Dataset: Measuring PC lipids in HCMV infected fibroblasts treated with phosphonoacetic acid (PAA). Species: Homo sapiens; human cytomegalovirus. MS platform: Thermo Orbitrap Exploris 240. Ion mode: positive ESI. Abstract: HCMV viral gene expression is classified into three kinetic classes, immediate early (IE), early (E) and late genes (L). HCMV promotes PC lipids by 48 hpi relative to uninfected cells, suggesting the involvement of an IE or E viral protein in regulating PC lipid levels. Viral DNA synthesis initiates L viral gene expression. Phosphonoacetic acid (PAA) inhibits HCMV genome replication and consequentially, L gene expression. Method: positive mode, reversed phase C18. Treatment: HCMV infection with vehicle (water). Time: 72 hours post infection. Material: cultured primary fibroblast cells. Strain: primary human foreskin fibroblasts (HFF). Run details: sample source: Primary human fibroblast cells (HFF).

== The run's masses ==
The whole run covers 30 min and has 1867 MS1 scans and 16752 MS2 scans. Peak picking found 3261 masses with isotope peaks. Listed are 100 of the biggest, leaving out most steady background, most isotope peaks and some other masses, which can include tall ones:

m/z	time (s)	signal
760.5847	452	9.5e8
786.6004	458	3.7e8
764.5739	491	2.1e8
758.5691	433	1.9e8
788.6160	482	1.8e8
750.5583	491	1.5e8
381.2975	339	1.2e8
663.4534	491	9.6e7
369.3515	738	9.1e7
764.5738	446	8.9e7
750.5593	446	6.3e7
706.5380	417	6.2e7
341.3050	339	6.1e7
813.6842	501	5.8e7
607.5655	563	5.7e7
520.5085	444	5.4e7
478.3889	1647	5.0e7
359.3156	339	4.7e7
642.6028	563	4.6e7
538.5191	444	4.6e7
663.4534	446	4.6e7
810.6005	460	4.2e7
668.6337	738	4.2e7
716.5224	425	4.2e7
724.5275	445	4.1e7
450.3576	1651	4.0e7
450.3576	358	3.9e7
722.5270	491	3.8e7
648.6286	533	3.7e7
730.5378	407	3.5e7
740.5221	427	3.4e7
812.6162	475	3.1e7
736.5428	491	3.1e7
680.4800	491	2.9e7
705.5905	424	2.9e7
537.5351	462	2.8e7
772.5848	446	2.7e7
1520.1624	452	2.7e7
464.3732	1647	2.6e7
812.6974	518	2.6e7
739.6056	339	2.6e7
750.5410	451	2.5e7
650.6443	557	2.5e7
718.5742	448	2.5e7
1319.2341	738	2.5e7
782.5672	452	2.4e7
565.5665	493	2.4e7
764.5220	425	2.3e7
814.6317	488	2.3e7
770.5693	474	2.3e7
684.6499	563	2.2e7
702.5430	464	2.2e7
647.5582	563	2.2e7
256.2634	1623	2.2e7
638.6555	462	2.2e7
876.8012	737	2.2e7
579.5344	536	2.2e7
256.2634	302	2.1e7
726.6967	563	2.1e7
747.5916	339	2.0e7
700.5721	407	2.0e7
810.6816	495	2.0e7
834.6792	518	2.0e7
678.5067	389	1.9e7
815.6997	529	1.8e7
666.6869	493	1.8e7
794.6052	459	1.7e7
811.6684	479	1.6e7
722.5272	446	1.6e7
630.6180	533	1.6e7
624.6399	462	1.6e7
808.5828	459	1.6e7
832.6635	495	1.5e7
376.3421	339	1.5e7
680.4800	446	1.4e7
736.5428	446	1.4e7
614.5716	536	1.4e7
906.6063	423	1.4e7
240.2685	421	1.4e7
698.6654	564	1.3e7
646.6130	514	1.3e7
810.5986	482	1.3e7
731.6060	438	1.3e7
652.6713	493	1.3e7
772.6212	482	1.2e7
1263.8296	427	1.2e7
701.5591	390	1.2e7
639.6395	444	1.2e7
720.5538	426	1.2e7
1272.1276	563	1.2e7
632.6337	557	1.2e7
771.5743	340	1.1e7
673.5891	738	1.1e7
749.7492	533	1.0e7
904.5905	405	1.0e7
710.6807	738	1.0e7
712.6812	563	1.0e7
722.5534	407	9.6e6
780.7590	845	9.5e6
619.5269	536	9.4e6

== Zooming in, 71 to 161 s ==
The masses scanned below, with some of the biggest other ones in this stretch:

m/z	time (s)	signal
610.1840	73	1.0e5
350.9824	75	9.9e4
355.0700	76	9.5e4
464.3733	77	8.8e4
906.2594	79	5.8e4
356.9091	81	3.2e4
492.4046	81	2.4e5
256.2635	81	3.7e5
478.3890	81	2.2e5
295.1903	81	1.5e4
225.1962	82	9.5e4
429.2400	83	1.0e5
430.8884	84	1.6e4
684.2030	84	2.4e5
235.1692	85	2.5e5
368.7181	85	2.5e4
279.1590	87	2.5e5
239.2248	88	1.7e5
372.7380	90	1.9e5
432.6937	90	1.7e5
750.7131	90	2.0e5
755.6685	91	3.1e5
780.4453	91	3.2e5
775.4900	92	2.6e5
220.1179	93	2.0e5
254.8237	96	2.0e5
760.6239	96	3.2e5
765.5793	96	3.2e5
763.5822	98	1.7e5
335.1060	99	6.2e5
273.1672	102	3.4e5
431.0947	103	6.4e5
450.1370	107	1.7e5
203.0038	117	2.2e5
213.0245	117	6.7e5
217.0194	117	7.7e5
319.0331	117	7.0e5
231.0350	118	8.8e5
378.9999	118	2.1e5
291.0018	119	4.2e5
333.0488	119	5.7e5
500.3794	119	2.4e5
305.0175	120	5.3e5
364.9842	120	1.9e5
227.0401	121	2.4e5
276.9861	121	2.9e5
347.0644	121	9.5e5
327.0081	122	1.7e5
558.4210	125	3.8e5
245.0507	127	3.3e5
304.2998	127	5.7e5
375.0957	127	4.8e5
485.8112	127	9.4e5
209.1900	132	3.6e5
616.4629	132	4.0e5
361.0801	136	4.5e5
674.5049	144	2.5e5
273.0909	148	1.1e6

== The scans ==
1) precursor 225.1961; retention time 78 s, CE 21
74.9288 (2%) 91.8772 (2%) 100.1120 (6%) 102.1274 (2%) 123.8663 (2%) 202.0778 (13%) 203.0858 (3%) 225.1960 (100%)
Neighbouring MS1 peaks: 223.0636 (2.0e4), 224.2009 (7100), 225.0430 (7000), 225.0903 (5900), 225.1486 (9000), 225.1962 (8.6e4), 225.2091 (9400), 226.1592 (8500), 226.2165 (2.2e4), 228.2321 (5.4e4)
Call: Tentative composition C13H25N2O+.

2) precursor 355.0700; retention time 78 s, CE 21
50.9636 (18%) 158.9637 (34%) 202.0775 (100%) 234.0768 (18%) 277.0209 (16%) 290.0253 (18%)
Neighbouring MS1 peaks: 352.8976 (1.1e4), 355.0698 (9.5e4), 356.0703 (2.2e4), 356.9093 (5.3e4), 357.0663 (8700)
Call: Reads as siloxane background ion. This scan alone may not settle the call. Confidence 0.93.

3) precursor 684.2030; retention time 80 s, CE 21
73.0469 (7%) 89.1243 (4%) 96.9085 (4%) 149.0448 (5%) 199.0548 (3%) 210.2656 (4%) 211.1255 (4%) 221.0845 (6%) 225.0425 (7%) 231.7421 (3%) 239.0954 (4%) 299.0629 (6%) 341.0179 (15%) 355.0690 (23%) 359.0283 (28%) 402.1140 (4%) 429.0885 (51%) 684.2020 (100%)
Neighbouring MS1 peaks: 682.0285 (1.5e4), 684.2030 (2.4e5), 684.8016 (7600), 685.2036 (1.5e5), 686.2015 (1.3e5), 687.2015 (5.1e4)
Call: Reads as siloxane background ion. Confidence 0.95.

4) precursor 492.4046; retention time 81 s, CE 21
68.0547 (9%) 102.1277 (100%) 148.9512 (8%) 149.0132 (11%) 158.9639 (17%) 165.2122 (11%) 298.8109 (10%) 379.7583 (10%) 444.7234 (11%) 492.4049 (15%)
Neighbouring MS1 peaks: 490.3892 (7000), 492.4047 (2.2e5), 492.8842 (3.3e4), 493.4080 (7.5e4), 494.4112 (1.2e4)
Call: Tentatively CCCCCCNC(=O)CCC(C)C1CCC2C3C(O)CC4CC(O)CCC4(C)C3CC(O)C12C or a related isomer (C30H53NO4, [M+H]+). This scan alone may not settle the call. Confidence 0.67.
Candidates for C30H53NO4 [M+H]+, with the chance of each: CCCCCCNC(=O)CCC(C)C1CCC2C3C(O)CC4CC(O)CCC4(C)C3CC(O)C12C: 36% | CCCCCCNC(=O)CCC(C)C1CCC2C3C(O)C(O)C4CC(O)CCC4(C)C3CCC12C (in silico): 5% | not listed: 59%
Fragment ions: 102.1277 C6H16N+ | 492.4049 C30H54NO4+ (precursor)

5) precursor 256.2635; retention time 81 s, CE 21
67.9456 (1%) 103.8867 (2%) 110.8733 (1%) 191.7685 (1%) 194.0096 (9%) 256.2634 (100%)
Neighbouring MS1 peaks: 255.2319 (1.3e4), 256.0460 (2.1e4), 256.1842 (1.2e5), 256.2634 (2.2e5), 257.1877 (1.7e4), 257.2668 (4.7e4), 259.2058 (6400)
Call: Tentative composition C16H34NO+.

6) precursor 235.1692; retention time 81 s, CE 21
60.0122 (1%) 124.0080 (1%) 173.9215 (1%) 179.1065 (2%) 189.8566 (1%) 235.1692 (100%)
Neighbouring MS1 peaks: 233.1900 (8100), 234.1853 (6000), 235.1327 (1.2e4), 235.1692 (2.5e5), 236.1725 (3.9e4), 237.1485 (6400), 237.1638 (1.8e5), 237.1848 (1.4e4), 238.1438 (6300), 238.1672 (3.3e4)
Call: Tentative composition C15H23O2+.

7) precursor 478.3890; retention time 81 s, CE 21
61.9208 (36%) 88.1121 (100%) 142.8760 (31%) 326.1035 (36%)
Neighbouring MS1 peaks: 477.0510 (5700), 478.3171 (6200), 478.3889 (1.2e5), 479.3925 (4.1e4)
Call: Tentative composition C29H52NO4+. Some main peaks are unassigned, so the spectrum may be mixed.

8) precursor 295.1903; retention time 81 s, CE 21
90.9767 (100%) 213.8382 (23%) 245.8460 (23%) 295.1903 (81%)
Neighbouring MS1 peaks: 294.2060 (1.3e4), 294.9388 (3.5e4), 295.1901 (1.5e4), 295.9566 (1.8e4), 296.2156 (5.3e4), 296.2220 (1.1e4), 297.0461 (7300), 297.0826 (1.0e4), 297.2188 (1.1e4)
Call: Tentative composition C17H27O4+. Another ion of the same compound would help confirm this. Some main peaks are unassigned, so the spectrum may be mixed. The spectrum may be mixed.

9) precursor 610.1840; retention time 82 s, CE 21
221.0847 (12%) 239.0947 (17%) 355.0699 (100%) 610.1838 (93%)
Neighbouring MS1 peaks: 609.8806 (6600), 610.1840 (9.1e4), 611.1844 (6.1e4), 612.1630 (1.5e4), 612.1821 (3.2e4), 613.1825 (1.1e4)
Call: Reads as siloxane background ion. This scan alone may not settle the call. Confidence 0.93.

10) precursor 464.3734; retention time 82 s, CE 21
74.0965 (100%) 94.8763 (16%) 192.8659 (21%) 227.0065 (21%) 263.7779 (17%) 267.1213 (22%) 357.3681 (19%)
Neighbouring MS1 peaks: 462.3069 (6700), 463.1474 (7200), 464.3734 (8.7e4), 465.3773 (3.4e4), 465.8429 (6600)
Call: Tentative composition C28H50NO4+. Some main peaks are unassigned, so the spectrum may be mixed.

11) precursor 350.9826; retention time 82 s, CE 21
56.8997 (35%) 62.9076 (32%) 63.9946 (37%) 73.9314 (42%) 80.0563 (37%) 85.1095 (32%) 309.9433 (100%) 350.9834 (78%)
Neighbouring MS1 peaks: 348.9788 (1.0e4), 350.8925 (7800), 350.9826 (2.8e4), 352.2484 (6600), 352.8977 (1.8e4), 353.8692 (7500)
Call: Reads as inorganic or metal-containing ion. Confidence 0.65.

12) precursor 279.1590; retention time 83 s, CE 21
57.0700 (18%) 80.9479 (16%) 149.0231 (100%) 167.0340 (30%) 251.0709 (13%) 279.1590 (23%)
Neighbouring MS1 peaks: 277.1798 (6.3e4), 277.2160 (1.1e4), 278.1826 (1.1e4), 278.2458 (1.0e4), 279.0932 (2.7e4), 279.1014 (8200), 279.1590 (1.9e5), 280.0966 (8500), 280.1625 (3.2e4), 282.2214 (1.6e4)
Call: Tentatively MEHP, CCCCC(CC)COC(=O)c1ccccc1C(=O)O (C16H22O4, [M+H]+). Confidence 0.65. Class: Benzene and substituted derivatives.
Candidates for C16H22O4 [M+H]+, with the chance of each: MEHP, CCCCC(CC)COC(=O)c1ccccc1C(=O)O: 65% | Octyl hydrogen phthalate, CCCCCCCCOC(=O)c1ccccc1C(=O)O: 4% | not listed: 31%
Fragment ions: 57.0700 C4H9+ | 149.0231 C8H5O3+ | 167.0340 C8H7O4+ | 279.1590 C16H23O4+ (precursor)

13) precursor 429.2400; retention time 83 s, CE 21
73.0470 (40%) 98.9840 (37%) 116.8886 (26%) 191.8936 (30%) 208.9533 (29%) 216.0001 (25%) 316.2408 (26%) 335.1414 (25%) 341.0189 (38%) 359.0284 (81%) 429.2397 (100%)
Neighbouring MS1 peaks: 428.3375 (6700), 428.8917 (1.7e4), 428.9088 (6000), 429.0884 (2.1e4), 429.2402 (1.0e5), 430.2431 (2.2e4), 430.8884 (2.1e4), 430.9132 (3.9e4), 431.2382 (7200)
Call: Reads as siloxane background ion. This scan alone may not settle the call. Confidence 0.93.

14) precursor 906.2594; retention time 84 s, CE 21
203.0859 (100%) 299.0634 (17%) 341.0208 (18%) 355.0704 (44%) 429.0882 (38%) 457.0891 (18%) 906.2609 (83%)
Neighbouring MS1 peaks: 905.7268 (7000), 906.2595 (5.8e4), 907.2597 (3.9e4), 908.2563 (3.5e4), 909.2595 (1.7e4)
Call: Reads as siloxane background ion. Confidence 0.95.

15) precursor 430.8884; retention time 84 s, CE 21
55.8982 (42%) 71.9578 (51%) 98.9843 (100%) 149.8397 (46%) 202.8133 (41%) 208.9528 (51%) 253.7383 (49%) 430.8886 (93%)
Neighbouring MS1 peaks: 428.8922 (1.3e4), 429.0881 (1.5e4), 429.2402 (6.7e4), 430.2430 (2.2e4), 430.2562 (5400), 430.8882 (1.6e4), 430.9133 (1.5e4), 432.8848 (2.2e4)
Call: Reads as inorganic or metal-containing ion. Confidence 0.65. The spectrum may be mixed.

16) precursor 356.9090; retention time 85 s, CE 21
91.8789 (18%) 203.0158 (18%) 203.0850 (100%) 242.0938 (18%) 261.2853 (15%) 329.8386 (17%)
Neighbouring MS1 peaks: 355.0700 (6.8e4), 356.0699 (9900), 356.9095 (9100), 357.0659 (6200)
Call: Reads as inorganic or metal-containing ion. This scan alone may not settle the call. Confidence 0.78.

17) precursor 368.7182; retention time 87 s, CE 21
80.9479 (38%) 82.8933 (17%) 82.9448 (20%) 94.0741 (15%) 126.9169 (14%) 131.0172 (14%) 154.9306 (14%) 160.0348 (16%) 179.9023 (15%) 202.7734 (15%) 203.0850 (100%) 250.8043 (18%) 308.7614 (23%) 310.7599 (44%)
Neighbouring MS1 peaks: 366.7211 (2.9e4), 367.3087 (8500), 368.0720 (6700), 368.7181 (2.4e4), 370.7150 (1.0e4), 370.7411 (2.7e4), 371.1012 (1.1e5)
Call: Reads as inorganic or metal-containing ion. Confidence 0.65.

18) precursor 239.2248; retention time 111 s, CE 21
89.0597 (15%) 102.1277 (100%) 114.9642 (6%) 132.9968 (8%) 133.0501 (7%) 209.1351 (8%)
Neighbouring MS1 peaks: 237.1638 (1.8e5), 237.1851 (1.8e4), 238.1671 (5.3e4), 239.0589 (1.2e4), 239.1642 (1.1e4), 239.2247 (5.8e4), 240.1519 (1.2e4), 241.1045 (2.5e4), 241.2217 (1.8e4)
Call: Not annotated.

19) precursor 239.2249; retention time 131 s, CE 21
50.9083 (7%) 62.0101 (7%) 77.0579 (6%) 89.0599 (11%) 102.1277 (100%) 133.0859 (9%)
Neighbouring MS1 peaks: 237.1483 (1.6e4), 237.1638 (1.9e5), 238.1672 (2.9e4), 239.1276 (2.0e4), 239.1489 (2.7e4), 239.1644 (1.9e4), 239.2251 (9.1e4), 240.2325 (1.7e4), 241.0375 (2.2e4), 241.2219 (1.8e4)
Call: Not annotated.

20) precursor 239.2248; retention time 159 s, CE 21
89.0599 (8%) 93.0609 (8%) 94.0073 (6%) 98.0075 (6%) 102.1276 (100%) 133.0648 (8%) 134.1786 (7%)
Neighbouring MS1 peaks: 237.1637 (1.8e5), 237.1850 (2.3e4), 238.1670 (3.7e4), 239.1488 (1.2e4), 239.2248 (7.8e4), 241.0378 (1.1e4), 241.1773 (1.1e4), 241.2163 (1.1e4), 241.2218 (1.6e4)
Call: No confident match or formula.

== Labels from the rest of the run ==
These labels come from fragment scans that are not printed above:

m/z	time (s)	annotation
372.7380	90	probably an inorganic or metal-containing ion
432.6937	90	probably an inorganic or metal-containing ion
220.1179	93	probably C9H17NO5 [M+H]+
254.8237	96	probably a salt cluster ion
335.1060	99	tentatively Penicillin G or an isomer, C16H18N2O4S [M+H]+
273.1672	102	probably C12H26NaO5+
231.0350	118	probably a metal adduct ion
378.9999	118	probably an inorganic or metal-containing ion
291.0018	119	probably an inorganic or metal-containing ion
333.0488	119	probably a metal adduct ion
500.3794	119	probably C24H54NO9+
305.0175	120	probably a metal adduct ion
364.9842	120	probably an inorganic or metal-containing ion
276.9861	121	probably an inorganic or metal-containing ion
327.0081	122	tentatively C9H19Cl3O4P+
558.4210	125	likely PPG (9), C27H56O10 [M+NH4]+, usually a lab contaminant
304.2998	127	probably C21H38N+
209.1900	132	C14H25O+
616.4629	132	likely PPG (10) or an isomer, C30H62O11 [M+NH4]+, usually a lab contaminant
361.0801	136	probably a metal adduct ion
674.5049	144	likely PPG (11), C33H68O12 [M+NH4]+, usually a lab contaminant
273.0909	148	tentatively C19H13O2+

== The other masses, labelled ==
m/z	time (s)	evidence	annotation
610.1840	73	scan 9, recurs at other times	probably a siloxane background ion (perhaps background, or a peak's tail)
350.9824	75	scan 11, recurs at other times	probably an inorganic or metal-containing ion (perhaps background, or a peak's tail)
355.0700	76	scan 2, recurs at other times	probably a siloxane background ion (perhaps background, or a peak's tail)
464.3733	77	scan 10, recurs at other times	tentatively C28H50NO4+ (the spectrum may be mixed) (perhaps background, or a peak's tail)
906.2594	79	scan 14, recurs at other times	probably a siloxane background ion (perhaps background, or a peak's tail)
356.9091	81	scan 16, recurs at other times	probably an inorganic or metal-containing ion (perhaps background, or a peak's tail)
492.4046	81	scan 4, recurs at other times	tentatively CCCCCCNC(=O)CCC(C)C1CCC2C3C(O)CC4CC(O)CCC4(C)C3CC(O)C12C or an isomer, C30H53NO4 [M+H]+ (perhaps background, or a peak's tail)
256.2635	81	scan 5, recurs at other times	tentatively C16H34NO+ (perhaps background, or a peak's tail)
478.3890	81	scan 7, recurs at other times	tentatively C29H52NO4+ (the spectrum may be mixed) (perhaps background, or a peak's tail)
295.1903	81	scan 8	tentatively C17H27O4+ (the spectrum may be mixed)
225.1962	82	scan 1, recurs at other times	tentatively C13H25N2O+ (perhaps background, or a peak's tail)
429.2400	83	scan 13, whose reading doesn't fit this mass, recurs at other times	no label (perhaps background, or a peak's tail)
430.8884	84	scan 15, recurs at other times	probably an inorganic or metal-containing ion (perhaps background, or a peak's tail)
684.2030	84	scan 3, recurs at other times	probably a siloxane background ion (perhaps background, or a peak's tail)
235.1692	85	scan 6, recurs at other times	tentatively C15H23O2+ (perhaps background, or a peak's tail)
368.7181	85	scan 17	probably an inorganic or metal-containing ion
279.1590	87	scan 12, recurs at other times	tentatively MEHP, C16H22O4 [M+H]+, usually a lab contaminant (perhaps background, or a peak's tail)
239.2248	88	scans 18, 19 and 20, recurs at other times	no label (perhaps background, or a peak's tail)
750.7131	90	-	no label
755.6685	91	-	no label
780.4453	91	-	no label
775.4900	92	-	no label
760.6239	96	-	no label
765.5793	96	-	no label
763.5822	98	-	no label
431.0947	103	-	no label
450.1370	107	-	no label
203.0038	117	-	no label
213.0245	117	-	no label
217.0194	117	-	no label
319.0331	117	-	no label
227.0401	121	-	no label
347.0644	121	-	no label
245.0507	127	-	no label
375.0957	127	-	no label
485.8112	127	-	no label